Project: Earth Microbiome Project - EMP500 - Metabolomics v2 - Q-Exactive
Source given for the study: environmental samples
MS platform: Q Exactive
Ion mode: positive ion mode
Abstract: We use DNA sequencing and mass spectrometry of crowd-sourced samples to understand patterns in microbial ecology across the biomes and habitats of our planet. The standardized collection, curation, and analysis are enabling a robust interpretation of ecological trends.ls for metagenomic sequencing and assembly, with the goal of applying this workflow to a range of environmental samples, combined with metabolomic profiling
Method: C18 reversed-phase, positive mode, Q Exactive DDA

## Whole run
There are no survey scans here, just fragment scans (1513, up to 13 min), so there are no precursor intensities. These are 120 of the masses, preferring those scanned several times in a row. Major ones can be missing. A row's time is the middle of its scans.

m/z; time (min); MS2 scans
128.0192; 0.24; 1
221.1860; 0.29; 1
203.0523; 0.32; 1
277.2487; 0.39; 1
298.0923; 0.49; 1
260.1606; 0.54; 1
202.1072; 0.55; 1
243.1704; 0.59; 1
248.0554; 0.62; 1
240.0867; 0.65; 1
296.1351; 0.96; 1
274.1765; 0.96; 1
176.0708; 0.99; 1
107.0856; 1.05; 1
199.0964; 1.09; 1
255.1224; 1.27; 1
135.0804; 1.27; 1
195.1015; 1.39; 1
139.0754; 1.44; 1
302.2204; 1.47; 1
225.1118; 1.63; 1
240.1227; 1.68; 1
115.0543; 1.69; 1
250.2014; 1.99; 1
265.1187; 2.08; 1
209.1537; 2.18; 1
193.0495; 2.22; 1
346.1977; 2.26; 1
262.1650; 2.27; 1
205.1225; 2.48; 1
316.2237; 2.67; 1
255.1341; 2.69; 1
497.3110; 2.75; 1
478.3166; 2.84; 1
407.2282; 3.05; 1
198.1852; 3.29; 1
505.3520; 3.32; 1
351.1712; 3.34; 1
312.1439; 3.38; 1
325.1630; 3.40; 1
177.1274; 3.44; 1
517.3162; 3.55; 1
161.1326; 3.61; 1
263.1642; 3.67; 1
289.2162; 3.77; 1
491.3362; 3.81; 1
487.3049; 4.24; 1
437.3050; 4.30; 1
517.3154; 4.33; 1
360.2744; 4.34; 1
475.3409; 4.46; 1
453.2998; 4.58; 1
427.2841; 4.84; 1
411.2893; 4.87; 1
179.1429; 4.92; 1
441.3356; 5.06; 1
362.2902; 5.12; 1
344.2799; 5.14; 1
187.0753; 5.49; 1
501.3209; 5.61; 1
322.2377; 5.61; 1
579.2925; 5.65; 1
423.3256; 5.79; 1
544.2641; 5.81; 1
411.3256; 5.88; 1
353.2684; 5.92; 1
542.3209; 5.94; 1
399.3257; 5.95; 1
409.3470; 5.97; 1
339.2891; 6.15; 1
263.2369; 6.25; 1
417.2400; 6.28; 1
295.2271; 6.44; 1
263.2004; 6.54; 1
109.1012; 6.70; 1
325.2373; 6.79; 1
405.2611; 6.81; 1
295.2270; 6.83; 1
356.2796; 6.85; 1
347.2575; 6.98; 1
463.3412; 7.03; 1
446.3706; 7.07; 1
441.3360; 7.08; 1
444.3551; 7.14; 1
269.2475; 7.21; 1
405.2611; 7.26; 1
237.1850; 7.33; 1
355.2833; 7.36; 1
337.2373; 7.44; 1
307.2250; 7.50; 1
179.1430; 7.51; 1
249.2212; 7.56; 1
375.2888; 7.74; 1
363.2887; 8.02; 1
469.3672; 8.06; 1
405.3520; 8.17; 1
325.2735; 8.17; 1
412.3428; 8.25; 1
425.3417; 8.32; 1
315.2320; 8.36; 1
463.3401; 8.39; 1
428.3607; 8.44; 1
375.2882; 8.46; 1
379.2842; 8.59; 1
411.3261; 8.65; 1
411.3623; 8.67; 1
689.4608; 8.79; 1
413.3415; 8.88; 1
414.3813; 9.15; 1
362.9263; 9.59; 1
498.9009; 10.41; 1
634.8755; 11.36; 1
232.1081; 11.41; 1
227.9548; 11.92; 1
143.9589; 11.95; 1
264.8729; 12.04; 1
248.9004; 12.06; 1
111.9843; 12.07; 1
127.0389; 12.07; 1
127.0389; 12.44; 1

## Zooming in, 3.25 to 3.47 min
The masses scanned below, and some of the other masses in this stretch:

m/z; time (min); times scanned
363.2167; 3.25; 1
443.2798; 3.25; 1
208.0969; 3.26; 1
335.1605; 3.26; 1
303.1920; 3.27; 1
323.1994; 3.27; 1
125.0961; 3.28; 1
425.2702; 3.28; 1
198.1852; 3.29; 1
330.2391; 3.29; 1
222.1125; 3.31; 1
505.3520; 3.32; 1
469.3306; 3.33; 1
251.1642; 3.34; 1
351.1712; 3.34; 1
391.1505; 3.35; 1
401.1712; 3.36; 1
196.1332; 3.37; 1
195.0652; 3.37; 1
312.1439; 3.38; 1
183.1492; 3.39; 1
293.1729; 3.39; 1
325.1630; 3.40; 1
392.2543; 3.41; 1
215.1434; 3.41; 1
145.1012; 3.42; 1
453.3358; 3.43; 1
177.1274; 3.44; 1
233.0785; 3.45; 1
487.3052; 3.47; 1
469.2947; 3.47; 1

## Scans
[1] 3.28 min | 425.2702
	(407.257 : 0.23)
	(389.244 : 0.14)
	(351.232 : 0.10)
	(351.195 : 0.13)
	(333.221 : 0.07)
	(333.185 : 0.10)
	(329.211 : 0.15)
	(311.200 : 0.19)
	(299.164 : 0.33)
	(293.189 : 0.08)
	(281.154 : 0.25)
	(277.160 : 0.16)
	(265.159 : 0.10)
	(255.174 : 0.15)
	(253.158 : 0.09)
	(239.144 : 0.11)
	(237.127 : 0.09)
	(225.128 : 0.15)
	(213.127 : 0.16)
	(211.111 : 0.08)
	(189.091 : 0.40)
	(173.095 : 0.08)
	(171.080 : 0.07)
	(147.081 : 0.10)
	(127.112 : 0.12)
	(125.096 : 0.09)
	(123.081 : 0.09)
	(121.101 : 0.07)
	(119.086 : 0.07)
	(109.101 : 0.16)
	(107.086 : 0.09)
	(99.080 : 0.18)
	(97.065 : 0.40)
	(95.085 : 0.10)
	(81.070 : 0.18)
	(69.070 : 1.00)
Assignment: Fragments with one fitting formula: 171.080 C12H11O+, 127.112 C8H15O+, 125.096 C8H13O+, 123.081 C8H11O+, 119.086 C9H11+, 109.101 C8H13+, 107.086 C8H11+, 99.080 C6H11O+, 97.065 C6H9O+, 95.085 C7H11+, 81.070 C6H9+, 69.070 C5H9+.

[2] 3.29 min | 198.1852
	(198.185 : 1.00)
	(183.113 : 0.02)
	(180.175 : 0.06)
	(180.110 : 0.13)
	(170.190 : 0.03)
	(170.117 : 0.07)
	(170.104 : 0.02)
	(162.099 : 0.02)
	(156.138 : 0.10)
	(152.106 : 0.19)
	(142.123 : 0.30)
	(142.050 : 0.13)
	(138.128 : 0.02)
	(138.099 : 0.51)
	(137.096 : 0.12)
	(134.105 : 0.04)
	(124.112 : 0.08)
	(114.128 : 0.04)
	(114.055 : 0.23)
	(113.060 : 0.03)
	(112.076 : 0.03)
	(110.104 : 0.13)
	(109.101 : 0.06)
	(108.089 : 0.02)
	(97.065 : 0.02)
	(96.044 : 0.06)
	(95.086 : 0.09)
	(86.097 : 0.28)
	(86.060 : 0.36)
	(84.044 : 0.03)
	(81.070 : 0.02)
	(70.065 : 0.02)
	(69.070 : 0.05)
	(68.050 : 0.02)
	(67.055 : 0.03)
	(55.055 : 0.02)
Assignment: Tentative composition C12H24NO+.

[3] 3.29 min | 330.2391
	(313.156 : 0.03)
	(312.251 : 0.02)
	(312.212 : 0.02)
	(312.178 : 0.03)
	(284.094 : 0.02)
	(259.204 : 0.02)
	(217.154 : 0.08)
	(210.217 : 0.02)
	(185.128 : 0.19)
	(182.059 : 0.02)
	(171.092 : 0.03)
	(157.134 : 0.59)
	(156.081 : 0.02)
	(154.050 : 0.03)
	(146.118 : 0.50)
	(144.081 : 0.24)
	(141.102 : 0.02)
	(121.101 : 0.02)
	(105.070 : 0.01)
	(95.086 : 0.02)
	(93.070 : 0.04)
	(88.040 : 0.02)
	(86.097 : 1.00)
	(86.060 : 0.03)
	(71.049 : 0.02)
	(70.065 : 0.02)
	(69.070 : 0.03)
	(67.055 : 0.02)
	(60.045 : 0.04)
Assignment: Ion C16H32N3O4+, likely [M+H]+ of C16H31N3O4; structure open. Likely class: Polypeptides.
Fragment ions: m/z 86.097 C5H12N+; m/z 144.081 C10H10N+; m/z 146.118 C7H16NO2+; m/z 157.134 C8H17N2O+; m/z 185.128 C9H17N2O2+; m/z 217.154 C10H21N2O3+

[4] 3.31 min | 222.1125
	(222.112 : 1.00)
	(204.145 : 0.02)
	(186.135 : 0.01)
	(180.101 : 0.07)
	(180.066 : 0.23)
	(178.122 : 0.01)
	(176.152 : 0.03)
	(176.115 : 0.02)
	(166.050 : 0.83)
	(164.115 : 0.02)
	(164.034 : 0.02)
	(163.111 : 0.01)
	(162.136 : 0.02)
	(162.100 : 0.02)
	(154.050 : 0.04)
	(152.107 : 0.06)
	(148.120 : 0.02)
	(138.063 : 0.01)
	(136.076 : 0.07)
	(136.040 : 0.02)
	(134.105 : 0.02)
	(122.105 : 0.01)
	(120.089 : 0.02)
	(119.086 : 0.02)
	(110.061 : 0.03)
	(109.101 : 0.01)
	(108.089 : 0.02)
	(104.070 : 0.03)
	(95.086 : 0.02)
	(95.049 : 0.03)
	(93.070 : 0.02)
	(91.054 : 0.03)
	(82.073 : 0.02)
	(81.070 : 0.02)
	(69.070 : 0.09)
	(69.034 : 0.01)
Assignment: Ion formula C12H16NO3+; adduct and structure open.
Fragment ions: m/z 69.070 C5H9+; m/z 91.054 C7H7+; m/z 136.076 C8H10NO+; m/z 152.107 C9H14NO+; m/z 154.050 C7H8NO3+; m/z 166.050 C8H8NO3+; m/z 180.066 C9H10NO3+; m/z 222.112 precursor

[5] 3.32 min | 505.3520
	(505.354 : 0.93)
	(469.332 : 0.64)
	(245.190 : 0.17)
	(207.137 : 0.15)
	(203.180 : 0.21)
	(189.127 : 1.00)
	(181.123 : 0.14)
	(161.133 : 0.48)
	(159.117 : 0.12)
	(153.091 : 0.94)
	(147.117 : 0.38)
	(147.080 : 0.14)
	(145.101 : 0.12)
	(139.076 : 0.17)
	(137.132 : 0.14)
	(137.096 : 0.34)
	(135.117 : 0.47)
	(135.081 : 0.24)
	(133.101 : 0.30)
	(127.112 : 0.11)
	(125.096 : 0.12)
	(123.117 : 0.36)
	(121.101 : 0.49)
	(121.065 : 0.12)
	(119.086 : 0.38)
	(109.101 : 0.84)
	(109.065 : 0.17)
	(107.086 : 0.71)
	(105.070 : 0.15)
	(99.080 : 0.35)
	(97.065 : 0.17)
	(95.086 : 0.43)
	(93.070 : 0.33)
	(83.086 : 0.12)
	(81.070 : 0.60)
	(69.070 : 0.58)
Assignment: Ion C30H49O6+, likely [M+H]+ of C30H48O6; structure open.
Fragment ions: m/z 69.070 C5H9+; m/z 81.070 C6H9+; m/z 83.086 C6H11+; m/z 93.070 C7H9+; m/z 95.086 C7H11+; m/z 97.065 C6H9O+; m/z 99.080 C6H11O+; m/z 105.070 C8H9+; m/z 107.086 C8H11+; m/z 109.065 C7H9O+; m/z 109.101 C8H13+; m/z 119.086 C9H11+; m/z 121.065 C8H9O+; m/z 125.096 C8H13O+; m/z 127.112 C8H15O+; m/z 135.081 C9H11O+; m/z 137.096 C9H13O+; m/z 137.132 C10H17+; m/z 139.076 C8H11O2+; m/z 147.080 C10H11O+; m/z 153.091 C9H13O2+; m/z 181.123 C11H17O2+; m/z 189.127 C13H17O+; m/z 203.180 C15H23+; m/z 207.137 C13H19O2+; m/z 245.190 C17H25O+; m/z 469.332 C30H45O4+; m/z 505.354 precursor

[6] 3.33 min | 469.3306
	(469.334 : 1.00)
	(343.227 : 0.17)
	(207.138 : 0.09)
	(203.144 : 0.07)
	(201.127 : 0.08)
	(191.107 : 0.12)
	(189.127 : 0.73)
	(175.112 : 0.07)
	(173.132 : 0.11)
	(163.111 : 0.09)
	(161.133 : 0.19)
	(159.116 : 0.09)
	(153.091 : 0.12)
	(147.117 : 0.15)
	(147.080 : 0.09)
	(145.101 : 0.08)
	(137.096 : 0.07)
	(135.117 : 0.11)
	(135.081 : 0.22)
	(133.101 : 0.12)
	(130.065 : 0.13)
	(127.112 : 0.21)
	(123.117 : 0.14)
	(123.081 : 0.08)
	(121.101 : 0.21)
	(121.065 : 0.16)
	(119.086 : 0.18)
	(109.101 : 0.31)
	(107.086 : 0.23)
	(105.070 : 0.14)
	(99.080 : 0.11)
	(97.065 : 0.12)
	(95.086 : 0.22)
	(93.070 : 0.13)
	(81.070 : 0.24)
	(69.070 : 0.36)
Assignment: Ion formula C30H45O4+; adduct and structure open.
Fragment ions: m/z 69.070 C5H9+; m/z 81.070 C6H9+; m/z 93.070 C7H9+; m/z 95.086 C7H11+; m/z 97.065 C6H9O+; m/z 99.080 C6H11O+; m/z 105.070 C8H9+; m/z 107.086 C8H11+; m/z 109.101 C8H13+; m/z 119.086 C9H11+; m/z 121.065 C8H9O+; m/z 123.081 C8H11O+; m/z 127.112 C8H15O+; m/z 135.081 C9H11O+; m/z 137.096 C9H13O+; m/z 147.080 C10H11O+; m/z 153.091 C9H13O2+; m/z 163.111 C11H15O+; m/z 173.132 C13H17+; m/z 175.112 C12H15O+; m/z 189.127 C13H17O+; m/z 191.107 C12H15O2+; m/z 201.127 C14H17O+; m/z 203.144 C14H19O+; m/z 207.138 C13H19O2+; m/z 343.227 C22H31O3+; m/z 469.334 precursor

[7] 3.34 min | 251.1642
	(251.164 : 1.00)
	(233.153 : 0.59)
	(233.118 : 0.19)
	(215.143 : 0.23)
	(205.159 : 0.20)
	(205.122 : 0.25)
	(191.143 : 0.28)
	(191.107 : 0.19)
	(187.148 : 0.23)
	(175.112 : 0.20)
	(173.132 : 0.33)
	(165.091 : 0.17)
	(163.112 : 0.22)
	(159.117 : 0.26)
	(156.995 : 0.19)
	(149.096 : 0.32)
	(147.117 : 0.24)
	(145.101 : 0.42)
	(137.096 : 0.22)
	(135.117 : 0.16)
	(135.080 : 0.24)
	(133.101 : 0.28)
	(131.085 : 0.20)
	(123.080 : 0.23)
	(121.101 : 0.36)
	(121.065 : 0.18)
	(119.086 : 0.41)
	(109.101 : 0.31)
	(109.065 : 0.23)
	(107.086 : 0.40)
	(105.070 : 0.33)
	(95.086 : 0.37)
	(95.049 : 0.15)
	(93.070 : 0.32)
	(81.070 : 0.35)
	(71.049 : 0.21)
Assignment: Ion C15H23O3+, likely [M+H]+ of C15H22O3; structure open.
Fragment ions: m/z 71.049 C4H7O+; m/z 81.070 C6H9+; m/z 93.070 C7H9+; m/z 95.049 C6H7O+; m/z 95.086 C7H11+; m/z 105.070 C8H9+; m/z 107.086 C8H11+; m/z 109.065 C7H9O+; m/z 109.101 C8H13+; m/z 119.086 C9H11+; m/z 121.065 C8H9O+; m/z 123.080 C8H11O+; m/z 135.080 C9H11O+; m/z 137.096 C9H13O+; m/z 149.096 C10H13O+; m/z 163.112 C11H15O+; m/z 165.091 C10H13O2+; m/z 173.132 C13H17+; m/z 175.112 C12H15O+; m/z 187.148 C14H19+; m/z 191.107 C12H15O2+; m/z 191.143 C13H19O+; m/z 205.122 C13H17O2+; m/z 205.159 C14H21O+; m/z 215.143 C15H19O+; m/z 233.153 C15H21O2+; m/z 251.164 precursor

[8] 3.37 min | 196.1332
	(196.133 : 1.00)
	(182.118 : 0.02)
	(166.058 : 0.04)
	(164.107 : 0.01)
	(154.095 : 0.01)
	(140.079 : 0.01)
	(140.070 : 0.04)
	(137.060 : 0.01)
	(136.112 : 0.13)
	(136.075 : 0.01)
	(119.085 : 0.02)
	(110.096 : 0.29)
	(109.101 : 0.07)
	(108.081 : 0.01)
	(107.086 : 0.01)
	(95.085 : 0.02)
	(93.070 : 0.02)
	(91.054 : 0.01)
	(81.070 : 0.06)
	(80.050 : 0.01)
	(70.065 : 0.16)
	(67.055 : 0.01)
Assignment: Ion formula C11H18NO2+; adduct and structure open.
Fragment ions: m/z 67.055 C5H7+; m/z 70.065 C4H8N+; m/z 81.070 C6H9+; m/z 93.070 C7H9+; m/z 95.085 C7H11+; m/z 107.086 C8H11+; m/z 109.101 C8H13+; m/z 110.096 C7H12N+; m/z 119.085 C9H11+; m/z 136.112 C9H14N+; m/z 140.070 C7H10NO2+; m/z 182.118 C10H16NO2+; m/z 196.133 precursor

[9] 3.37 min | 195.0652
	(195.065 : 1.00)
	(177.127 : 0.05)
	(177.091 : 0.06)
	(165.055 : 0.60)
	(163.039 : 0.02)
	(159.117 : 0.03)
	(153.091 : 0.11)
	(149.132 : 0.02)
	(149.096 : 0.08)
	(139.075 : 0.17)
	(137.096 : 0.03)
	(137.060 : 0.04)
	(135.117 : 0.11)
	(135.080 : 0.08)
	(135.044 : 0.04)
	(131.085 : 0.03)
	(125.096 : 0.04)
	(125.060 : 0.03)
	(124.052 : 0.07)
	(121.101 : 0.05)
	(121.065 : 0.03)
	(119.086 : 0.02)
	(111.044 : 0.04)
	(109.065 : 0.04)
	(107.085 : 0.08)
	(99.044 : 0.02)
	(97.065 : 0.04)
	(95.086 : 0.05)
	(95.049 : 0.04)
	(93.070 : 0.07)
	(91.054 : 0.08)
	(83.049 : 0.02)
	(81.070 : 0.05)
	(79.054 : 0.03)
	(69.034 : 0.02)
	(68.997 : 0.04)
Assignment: Ion C10H11O4+, likely [M+H]+ of C10H10O4; structure open.
Structure candidates for C10H10O4 [M+H]+, most likely first: 2-(3,4-dimethoxyphenyl)-2-oxoacetaldehyde, COc1ccc(C(=O)C=O)cc1OC, p=0.07; 2-(2,4-dimethoxyphenyl)-2-oxoacetaldehyde, COc1ccc(C(=O)C=O)c(OC)c1, p=0.04; other, p=0.89
Fragment ions: m/z 68.997 C3HO2+; m/z 79.054 C6H7+; m/z 81.070 C6H9+; m/z 91.054 C7H7+; m/z 93.070 C7H9+; m/z 95.049 C6H7O+; m/z 95.086 C7H11+; m/z 97.065 C6H9O+; m/z 99.044 C5H7O2+; m/z 107.085 C8H11+; m/z 109.065 C7H9O+; m/z 111.044 C6H7O2+; m/z 121.065 C8H9O+; m/z 124.052 C7H8O2+•; m/z 125.060 C7H9O2+; m/z 135.044 C8H7O2+; m/z 137.060 C8H9O2+; m/z 139.075 C8H11O2+; m/z 165.055 C9H9O3+; m/z 195.065 precursor

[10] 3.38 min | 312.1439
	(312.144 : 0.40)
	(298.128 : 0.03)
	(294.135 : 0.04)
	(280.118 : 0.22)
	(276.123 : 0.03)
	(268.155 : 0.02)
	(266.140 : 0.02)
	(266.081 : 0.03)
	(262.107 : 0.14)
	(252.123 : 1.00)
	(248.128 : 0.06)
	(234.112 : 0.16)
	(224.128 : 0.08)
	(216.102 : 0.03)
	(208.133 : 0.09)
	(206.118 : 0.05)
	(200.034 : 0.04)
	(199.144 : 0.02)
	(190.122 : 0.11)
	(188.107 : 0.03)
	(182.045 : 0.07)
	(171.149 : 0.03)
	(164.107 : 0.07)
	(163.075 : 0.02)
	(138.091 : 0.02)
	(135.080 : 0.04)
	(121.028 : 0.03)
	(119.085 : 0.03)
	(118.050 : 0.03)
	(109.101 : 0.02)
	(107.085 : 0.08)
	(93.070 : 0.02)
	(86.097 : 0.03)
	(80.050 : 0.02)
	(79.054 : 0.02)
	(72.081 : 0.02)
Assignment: Ion C15H22NO6+, likely [M+H]+ of C15H21NO6; structure open.
Structure candidates for C15H21NO6 [M+H]+, most likely first: Domoic acid, CC(=CC=CC(C)C(=O)O)C1CNC(C(=O)O)C1CC(=O)O, p=0.17; COC(=O)CCC(O)=C1C(=O)CC(C)(C)CC1=NCC(=O)O, p=0.10; other, p=0.73
Fragment ions: m/z 107.085 C8H11+; m/z 164.107 C10H14NO+; m/z 182.045 C8H8NO4+; m/z 190.122 C12H16NO+; m/z 206.118 C12H16NO2+; m/z 208.133 C12H18NO2+; m/z 224.128 C12H18NO3+; m/z 234.112 C13H16NO3+; m/z 248.128 C14H18NO3+; m/z 252.123 C13H18NO4+; m/z 262.107 C14H16NO4+; m/z 280.118 C14H18NO5+; m/z 312.144 precursor

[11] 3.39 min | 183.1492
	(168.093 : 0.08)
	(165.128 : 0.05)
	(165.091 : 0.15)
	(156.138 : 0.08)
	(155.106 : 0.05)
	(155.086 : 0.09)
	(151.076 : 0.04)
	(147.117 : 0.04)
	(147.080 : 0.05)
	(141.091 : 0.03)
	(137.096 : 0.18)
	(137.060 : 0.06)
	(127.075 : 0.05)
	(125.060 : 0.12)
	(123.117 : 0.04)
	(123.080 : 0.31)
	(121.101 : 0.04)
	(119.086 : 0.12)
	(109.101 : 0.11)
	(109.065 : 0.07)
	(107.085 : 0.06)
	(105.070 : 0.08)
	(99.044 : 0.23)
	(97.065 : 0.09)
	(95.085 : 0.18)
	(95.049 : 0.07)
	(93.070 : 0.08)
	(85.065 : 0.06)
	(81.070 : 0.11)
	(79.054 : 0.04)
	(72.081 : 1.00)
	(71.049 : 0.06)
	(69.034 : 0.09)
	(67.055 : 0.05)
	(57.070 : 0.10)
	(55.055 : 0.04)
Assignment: Ion formula C10H19N2O+; adduct and structure open. Possibly formed in the source.
Fragment ions: m/z 55.055 C4H7+; m/z 57.070 C4H9+; m/z 67.055 C5H7+; m/z 69.034 C4H5O+; m/z 71.049 C4H7O+; m/z 72.081 C4H10N+; m/z 81.070 C6H9+; m/z 85.065 C5H9O+; m/z 93.070 C7H9+; m/z 95.049 C6H7O+; m/z 95.085 C7H11+; m/z 97.065 C6H9O+; m/z 105.070 C8H9+; m/z 107.085 C8H11+; m/z 109.065 C7H9O+; m/z 109.101 C8H13+; m/z 119.086 C9H11+; m/z 123.080 C8H11O+; m/z 137.096 C9H13O+; m/z 156.138 C9H18NO+

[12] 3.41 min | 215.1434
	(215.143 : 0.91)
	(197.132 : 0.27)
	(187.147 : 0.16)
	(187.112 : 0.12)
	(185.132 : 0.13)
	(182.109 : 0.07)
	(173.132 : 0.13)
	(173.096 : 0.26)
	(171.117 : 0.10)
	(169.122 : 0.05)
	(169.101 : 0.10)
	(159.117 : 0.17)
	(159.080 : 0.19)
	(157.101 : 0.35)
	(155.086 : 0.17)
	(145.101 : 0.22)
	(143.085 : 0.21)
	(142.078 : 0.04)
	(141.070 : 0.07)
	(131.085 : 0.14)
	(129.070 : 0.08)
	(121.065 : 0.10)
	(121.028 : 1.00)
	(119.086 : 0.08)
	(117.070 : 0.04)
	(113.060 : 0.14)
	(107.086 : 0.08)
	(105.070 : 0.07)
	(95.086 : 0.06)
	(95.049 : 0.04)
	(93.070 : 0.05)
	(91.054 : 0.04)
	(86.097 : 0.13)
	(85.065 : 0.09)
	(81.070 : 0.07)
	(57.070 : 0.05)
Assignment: Comes out with scan 7, and the two masses fit one molecule, C15H22O3, as [M+H]+ there and [M+H-2H2O]+ here. Going by this scan only: Precursor loses H2O to 197.132, CO to 187.147, C3H6 to 173.096, C4H8 to 159.080. Fragments with one fitting formula: 173.132 C13H17+, 171.117 C13H15+, 169.101 C13H13+, 157.101 C12H13+, 155.086 C12H11+, 143.085 C11H11+, 141.070 C11H9+, 129.070 C10H9+, 121.065 C8H9O+, 119.086 C9H11+, 107.086 C8H11+, 105.070 C8H9+, 95.086 C7H11+, 85.065 C5H9O+, 81.070 C6H9+.

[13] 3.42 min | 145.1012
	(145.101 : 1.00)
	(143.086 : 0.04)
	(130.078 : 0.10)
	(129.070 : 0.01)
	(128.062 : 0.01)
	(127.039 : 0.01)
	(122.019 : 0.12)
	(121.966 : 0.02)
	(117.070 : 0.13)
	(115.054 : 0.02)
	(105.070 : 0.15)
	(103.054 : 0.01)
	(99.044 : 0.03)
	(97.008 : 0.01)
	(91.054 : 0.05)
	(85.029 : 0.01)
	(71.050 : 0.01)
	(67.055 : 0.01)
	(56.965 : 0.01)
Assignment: Ion formula C11H13+; adduct and structure open. Possibly formed in the source.
Fragment ions: m/z 67.055 C5H7+; m/z 91.054 C7H7+; m/z 103.054 C8H7+; m/z 105.070 C8H9+; m/z 115.054 C9H7+; m/z 117.070 C9H9+; m/z 129.070 C10H9+; m/z 130.078 C10H10+•

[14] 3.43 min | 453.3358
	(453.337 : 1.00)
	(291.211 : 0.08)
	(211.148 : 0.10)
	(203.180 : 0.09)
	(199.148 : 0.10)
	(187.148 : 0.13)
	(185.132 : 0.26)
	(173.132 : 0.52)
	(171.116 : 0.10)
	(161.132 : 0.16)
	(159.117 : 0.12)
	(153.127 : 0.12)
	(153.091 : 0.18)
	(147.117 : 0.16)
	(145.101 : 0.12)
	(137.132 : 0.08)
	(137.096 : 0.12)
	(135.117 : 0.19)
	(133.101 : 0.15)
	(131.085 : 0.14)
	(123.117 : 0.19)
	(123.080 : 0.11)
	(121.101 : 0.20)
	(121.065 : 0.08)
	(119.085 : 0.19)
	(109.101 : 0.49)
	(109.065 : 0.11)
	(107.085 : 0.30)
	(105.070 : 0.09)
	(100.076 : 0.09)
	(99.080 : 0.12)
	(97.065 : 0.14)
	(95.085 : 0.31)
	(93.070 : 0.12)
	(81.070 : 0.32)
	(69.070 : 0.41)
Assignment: Ion formula C30H45O3+; adduct and structure open. Likely class: Prenol lipids.
Fragment ions: m/z 69.070 C5H9+; m/z 81.070 C6H9+; m/z 93.070 C7H9+; m/z 95.085 C7H11+; m/z 97.065 C6H9O+; m/z 99.080 C6H11O+; m/z 105.070 C8H9+; m/z 107.085 C8H11+; m/z 109.065 C7H9O+; m/z 109.101 C8H13+; m/z 119.085 C9H11+; m/z 121.065 C8H9O+; m/z 123.080 C8H11O+; m/z 137.096 C9H13O+; m/z 137.132 C10H17+; m/z 153.091 C9H13O2+; m/z 153.127 C10H17O+; m/z 171.116 C13H15+; m/z 173.132 C13H17+; m/z 185.132 C14H17+; m/z 187.148 C14H19+; m/z 199.148 C15H19+; m/z 203.180 C15H23+; m/z 211.148 C16H19+; m/z 291.211 C22H27+; m/z 453.337 precursor

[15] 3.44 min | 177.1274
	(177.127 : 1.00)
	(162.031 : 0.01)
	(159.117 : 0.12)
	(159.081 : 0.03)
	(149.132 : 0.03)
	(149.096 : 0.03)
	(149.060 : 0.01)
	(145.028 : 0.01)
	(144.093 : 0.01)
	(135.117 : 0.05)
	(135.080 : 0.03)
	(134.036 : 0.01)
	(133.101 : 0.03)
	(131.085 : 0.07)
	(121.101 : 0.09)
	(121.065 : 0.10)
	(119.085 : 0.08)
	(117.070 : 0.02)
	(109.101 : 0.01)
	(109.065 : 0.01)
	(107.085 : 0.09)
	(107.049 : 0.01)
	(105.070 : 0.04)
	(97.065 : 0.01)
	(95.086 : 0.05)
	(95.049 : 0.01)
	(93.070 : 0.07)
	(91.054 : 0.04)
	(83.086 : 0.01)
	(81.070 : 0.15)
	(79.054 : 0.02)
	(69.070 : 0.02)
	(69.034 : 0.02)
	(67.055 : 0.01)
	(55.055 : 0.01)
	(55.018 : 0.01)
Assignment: Ion formula C12H17O+; adduct and structure open.
Fragment ions: m/z 55.018 C3H3O+; m/z 55.055 C4H7+; m/z 67.055 C5H7+; m/z 69.034 C4H5O+; m/z 69.070 C5H9+; m/z 79.054 C6H7+; m/z 81.070 C6H9+; m/z 83.086 C6H11+; m/z 91.054 C7H7+; m/z 93.070 C7H9+; m/z 95.049 C6H7O+; m/z 95.086 C7H11+; m/z 97.065 C6H9O+; m/z 105.070 C8H9+; m/z 107.049 C7H7O+; m/z 107.085 C8H11+; m/z 109.065 C7H9O+; m/z 109.101 C8H13+; m/z 117.070 C9H9+; m/z 119.085 C9H11+; m/z 121.065 C8H9O+; m/z 135.080 C9H11O+; m/z 149.096 C10H13O+; m/z 149.132 C11H17+; m/z 177.127 precursor

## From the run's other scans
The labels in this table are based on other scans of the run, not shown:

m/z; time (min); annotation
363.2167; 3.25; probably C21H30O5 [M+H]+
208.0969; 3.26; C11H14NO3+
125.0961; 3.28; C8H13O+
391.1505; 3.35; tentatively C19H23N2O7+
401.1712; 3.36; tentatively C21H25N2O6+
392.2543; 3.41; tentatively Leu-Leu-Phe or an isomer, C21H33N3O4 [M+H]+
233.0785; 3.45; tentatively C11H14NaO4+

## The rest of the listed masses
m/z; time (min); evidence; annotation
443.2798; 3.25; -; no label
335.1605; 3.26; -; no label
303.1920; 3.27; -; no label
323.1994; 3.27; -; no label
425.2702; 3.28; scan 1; no label
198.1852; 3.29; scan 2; tentatively C12H24NO+
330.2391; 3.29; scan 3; probably C16H31N3O4 [M+H]+
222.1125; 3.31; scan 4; C12H16NO3+
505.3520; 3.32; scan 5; probably C30H48O6 [M+H]+
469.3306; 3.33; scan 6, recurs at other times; C30H45O4+ (perhaps background, or a peak's tail)
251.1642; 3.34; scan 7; probably C15H22O3 [M+H]+
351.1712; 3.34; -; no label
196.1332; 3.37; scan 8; C11H18NO2+
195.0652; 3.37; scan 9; probably C10H10O4 [M+H]+
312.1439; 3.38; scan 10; probably C15H21NO6 [M+H]+
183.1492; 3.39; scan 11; C10H19N2O+
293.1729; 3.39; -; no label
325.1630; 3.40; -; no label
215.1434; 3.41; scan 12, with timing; probably [M+H-2H2O]+ of the molecule that gives 251.1642 (C15H22O3)
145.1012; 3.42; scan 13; C11H13+
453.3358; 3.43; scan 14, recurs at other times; C30H45O3+ (perhaps background, or a peak's tail)
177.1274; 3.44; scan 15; C12H17O+
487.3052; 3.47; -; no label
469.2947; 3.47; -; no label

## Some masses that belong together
- At 3.34 min, 2 masses probably come from one molecule, C15H22O3: 251.1642 [M+H]+ and 215.1434 [M+H-2H2O]+.